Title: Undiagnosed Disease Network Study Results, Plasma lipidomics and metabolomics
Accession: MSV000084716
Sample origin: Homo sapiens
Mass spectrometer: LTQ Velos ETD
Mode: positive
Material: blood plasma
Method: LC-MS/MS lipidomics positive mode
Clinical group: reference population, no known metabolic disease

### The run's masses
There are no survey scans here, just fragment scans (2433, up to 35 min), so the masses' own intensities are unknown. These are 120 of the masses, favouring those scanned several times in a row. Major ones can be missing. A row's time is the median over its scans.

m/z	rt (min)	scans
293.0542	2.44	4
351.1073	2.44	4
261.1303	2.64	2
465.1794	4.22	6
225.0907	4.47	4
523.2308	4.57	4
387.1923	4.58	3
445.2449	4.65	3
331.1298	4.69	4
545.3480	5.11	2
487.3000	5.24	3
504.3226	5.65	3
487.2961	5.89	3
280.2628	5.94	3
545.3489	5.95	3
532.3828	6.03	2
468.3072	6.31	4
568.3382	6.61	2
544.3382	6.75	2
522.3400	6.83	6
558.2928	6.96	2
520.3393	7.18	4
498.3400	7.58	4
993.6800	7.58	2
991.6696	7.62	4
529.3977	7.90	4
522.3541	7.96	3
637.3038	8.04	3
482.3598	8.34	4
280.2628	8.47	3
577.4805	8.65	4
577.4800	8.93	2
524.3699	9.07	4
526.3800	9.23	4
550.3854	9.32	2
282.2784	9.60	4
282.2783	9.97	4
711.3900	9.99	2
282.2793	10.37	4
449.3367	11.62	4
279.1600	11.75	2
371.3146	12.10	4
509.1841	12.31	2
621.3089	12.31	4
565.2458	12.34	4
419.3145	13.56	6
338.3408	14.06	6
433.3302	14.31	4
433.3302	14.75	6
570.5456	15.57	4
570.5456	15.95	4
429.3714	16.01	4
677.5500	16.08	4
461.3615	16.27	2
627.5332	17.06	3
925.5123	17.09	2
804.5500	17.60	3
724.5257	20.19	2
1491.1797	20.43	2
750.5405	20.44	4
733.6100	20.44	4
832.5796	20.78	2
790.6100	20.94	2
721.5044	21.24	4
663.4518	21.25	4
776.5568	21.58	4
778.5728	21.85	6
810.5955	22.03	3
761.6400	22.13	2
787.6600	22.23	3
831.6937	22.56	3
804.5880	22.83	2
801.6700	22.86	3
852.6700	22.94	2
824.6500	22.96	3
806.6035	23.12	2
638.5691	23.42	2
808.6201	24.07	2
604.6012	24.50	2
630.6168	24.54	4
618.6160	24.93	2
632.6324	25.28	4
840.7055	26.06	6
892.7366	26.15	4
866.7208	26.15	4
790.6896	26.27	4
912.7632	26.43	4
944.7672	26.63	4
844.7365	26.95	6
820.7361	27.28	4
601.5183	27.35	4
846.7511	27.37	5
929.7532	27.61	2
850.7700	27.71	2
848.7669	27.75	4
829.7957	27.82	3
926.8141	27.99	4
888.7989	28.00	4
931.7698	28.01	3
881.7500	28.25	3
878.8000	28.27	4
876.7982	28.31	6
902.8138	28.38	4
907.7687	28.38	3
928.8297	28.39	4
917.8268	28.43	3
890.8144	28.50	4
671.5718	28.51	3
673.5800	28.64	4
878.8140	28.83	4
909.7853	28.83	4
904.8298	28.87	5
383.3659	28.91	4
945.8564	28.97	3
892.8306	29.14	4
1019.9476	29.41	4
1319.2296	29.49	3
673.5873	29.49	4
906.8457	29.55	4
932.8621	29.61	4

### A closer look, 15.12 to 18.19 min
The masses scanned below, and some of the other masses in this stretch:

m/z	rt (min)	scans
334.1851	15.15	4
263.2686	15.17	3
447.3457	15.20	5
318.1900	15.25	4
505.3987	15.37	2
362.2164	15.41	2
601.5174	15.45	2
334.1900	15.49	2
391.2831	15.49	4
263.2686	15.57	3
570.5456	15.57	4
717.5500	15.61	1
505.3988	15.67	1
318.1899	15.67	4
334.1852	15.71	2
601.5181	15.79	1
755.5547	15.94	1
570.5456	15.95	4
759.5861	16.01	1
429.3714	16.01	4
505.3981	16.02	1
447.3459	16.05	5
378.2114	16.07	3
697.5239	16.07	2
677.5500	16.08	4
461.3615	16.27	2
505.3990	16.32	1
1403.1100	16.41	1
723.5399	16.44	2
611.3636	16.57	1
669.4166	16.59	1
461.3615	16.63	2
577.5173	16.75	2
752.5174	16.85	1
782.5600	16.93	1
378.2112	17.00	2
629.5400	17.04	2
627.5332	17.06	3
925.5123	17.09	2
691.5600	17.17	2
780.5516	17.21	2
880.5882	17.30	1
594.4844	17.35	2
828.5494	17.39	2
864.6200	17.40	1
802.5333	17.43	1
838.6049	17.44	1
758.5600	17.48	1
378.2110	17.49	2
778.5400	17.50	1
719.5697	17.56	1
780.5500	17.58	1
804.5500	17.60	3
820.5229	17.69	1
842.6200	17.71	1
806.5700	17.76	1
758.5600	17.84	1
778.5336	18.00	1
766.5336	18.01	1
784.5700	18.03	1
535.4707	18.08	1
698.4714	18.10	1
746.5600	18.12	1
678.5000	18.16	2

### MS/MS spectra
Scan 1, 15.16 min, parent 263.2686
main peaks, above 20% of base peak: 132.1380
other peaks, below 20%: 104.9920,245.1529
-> Ion formula probably C14H35N2O2+. Confidence 0.74.

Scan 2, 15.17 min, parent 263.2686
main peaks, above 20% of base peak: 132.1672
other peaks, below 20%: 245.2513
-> Ion formula probably C14H35N2O2+. A better scan would help confirm this. Some main peaks are unassigned, so the spectrum may be mixed.

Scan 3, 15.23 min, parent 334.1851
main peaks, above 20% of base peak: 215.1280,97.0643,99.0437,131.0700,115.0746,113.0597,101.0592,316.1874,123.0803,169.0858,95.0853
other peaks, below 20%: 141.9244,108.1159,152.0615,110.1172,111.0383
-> Ion formula probably C15H28NO7+. This spectrum alone may not be enough to confirm it. Confidence 0.82.

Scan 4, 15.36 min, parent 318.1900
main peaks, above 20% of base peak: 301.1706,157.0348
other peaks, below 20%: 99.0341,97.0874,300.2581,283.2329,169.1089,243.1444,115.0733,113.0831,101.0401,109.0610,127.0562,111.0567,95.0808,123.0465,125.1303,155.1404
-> Ion formula C15H28NO6+; adduct and structure open. A better scan would help confirm this. Some main peaks are unassigned, so the spectrum may be mixed.

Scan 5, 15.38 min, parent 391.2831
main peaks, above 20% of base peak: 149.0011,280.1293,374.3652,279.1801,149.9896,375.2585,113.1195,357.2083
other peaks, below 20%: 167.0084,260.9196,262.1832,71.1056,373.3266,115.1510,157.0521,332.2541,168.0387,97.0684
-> Ion formula probably C24H39O4+. Some main peaks are unassigned, so the spectrum may be mixed.

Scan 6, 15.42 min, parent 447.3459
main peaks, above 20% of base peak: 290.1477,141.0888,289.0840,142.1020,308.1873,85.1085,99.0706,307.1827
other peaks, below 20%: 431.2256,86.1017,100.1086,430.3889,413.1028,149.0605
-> Ion formula probably C28H47O4+. Some main peaks are unassigned, so the spectrum may be mixed.

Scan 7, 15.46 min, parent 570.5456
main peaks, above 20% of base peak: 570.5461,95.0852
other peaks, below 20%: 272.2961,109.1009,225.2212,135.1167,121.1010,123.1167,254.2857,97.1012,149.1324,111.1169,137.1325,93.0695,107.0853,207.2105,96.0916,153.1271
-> By mass alone: 135.1167 C10H15+, 123.1167 C9H15+, 121.1010 C9H13+, 109.1009 C8H13+, 95.0852 C7H11+.

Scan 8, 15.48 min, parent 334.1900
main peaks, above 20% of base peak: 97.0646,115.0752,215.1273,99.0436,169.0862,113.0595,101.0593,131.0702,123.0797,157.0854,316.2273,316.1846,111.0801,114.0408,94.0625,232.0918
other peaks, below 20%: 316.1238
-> By mass alone: 115.0752 C6H11O2+, 113.0595 C6H9O2+, 101.0593 C5H9O2+, 99.0436 C5H7O2+, 97.0646 C6H9O+.

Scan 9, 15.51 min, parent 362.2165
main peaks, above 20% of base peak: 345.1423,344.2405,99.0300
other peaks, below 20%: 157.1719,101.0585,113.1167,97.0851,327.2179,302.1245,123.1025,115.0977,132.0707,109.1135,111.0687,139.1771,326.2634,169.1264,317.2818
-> Ion formula C17H32NO7+; adduct and structure open. A better scan would help confirm this.

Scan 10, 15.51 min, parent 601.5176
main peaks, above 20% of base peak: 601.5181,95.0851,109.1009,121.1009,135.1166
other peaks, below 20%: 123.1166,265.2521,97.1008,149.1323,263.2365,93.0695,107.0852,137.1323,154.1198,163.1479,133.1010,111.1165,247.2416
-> C39H69O4+; most likely C39H70O5 as [M+H-H2O]+. No structure assigned. Confidence 0.83.

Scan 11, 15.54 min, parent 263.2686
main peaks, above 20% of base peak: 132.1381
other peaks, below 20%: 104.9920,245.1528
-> Ion formula probably C14H35N2O2+. Confidence 0.74.

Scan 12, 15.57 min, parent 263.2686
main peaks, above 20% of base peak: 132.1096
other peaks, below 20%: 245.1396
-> Ion formula probably C14H35N2O2+. A better scan would help confirm this. Some main peaks are unassigned, so the spectrum may be mixed.

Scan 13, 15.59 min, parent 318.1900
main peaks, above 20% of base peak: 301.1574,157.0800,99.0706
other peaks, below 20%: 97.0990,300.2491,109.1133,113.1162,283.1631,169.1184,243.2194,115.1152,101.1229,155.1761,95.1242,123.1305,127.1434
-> Ion formula C15H28NO6+; adduct and structure open. A better scan would help confirm this. Some main peaks are unassigned, so the spectrum may be mixed.

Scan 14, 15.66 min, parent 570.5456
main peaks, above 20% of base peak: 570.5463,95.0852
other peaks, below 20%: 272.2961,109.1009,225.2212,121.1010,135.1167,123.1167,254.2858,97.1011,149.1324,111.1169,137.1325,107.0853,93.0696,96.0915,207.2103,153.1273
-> By mass alone: 135.1167 C10H15+, 123.1167 C9H15+, 121.1010 C9H13+, 109.1009 C8H13+, 95.0852 C7H11+.

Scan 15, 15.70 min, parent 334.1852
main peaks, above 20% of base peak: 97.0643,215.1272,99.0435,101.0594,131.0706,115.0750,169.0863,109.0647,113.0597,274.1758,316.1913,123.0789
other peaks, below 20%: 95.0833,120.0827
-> Ion formula probably C15H28NO7+. This spectrum alone may not be enough to confirm it. Confidence 0.82.

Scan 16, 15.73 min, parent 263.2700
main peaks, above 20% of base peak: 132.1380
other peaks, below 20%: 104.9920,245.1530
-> Ion formula probably C14H35N2O2+. Confidence 0.74.

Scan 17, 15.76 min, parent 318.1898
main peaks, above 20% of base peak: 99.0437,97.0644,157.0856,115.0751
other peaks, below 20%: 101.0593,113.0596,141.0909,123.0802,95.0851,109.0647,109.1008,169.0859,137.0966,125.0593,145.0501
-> C15H28NO6+; most likely C15H24O6 as [M+NH4]+. No structure assigned. Confidence 0.87.
Candidates for C15H24O6 [M+NH4]+, with the chance of each: CC=COC1C(C2COC(C)(C)O2)OC2OC(C)(C)OC21, p=0.11; other, p=0.89

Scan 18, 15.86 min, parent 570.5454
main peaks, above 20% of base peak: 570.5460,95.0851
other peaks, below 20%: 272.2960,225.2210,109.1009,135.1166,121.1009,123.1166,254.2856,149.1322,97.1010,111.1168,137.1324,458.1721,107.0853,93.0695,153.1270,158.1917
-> By mass alone: 135.1166 C10H15+, 123.1166 C9H15+, 121.1009 C9H13+, 109.1009 C8H13+, 95.0851 C7H11+.

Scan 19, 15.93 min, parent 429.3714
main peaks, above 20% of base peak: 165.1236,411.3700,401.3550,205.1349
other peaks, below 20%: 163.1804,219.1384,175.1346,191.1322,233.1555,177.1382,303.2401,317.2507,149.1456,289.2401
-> Ion formula probably C29H49O2+. A better scan would help confirm this. Some main peaks are unassigned, so the spectrum may be mixed.

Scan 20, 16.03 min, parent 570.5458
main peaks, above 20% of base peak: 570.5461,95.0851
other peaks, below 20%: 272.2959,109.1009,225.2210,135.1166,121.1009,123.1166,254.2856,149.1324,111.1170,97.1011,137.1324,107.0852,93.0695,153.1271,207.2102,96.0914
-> By mass alone: 135.1166 C10H15+, 123.1166 C9H15+, 121.1009 C9H13+, 109.1009 C8H13+, 95.0851 C7H11+.

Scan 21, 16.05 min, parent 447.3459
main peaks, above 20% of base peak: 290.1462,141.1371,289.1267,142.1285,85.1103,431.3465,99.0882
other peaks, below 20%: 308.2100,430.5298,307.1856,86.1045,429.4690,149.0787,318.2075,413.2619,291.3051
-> Ion formula probably C28H47O4+. A better scan would help confirm this. Some main peaks are unassigned, so the spectrum may be mixed.

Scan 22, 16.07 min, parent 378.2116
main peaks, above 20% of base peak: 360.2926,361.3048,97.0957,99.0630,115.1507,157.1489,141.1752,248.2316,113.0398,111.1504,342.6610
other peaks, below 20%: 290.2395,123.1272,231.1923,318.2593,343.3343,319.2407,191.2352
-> Ion formula probably C17H32NO8+. A better scan would help confirm this.

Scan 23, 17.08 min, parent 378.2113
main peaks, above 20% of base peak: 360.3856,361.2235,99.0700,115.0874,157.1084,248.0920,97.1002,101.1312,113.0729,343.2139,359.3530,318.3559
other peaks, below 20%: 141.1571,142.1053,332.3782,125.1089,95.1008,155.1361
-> By mass alone: 157.1084 C6H13N4O+.

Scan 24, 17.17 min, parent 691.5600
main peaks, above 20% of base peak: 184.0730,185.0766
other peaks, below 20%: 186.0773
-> Likely inorganic or metal-containing ion. A better scan would help confirm this. Confidence 0.76.

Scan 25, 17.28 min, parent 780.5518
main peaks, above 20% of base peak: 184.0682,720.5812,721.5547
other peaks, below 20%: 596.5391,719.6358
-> Ion formula probably C44H79NO8P+. A better scan would help confirm this. Some main peaks are unassigned, so the spectrum may be mixed.

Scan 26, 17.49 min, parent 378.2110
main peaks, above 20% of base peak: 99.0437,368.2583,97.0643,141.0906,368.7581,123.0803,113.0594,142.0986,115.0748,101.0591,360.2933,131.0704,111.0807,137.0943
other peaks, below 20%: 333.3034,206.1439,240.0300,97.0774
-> Ion formula probably C17H32NO8+. This spectrum alone may not be enough to confirm it. Confidence 0.64.

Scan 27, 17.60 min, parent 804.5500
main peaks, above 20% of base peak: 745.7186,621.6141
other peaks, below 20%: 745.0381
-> Ion formula C44H80NNaO8P+; adduct and structure open. A better scan would help confirm this. Some main peaks are unassigned, so the spectrum may be mixed.

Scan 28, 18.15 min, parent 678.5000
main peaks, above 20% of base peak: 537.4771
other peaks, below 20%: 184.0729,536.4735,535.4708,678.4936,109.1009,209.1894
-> Likely inorganic or metal-containing ion. A better scan would help confirm this. Confidence 0.77.

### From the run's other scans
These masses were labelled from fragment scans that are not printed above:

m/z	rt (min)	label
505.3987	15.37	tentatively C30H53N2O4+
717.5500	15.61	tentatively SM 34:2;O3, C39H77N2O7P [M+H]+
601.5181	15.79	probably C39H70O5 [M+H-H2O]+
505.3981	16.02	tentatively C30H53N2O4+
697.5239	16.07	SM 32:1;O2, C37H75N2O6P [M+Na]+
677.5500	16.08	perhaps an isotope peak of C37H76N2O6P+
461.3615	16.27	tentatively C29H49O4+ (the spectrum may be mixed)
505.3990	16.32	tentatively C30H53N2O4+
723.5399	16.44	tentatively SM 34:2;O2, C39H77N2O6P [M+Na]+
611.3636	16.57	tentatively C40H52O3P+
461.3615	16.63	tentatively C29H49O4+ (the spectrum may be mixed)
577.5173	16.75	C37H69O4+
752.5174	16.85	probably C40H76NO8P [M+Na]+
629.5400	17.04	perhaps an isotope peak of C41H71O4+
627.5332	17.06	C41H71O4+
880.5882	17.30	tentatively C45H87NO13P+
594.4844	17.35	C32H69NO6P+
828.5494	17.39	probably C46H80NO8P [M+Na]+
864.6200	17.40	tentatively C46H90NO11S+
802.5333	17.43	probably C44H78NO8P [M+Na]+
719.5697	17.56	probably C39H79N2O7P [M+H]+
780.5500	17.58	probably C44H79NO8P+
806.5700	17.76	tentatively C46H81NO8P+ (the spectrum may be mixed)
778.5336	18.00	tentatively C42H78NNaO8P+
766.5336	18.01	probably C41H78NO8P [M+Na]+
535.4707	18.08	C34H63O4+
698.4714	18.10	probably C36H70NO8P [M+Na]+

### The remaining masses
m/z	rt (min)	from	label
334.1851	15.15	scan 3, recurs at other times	tentatively C15H28NO7+ (perhaps background, or a peak's tail)
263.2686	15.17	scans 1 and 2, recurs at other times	tentatively C14H35N2O2+ (perhaps background, or a peak's tail)
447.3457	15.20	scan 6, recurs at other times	tentatively C28H47O4+ (the spectrum may be mixed) (perhaps background, or a peak's tail)
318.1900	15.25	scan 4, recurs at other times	probably C15H28NO6+ (the spectrum may be mixed) (perhaps background, or a peak's tail)
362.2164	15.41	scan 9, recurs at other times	probably C17H32NO7+ (perhaps background, or a peak's tail)
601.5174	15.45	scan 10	probably C39H70O5 [M+H-H2O]+
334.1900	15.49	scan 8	unassigned
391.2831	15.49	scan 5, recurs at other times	tentatively C24H39O4+ (the spectrum may be mixed) (perhaps background, or a peak's tail)
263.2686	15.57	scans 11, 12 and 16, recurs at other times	tentatively C14H35N2O2+ (perhaps background, or a peak's tail)
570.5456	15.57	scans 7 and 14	unassigned
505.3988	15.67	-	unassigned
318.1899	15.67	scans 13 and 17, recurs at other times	probably C15H24O6 [M+NH4]+ (perhaps background, or a peak's tail)
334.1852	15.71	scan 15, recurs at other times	tentatively C15H28NO7+ (perhaps background, or a peak's tail)
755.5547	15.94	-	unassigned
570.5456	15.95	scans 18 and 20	unassigned
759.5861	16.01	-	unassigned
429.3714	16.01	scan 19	tentatively C29H49O2+ (the spectrum may be mixed)
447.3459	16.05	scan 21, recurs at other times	tentatively C28H47O4+ (the spectrum may be mixed) (perhaps background, or a peak's tail)
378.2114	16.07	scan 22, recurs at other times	tentatively C17H32NO8+ (perhaps background, or a peak's tail)
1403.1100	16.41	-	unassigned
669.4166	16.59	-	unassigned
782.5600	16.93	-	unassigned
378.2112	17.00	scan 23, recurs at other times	unassigned (perhaps background, or a peak's tail)
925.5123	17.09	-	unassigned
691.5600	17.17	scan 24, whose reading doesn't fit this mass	unassigned
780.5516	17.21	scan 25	tentatively C44H79NO8P+ (the spectrum may be mixed)
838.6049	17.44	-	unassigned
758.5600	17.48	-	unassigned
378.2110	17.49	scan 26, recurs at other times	tentatively C17H32NO8+ (perhaps background, or a peak's tail)
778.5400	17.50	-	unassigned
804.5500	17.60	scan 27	probably C44H80NNaO8P+ (the spectrum may be mixed)
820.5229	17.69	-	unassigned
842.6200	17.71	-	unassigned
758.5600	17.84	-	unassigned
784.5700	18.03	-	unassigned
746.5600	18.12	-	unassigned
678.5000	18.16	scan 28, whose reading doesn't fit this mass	unassigned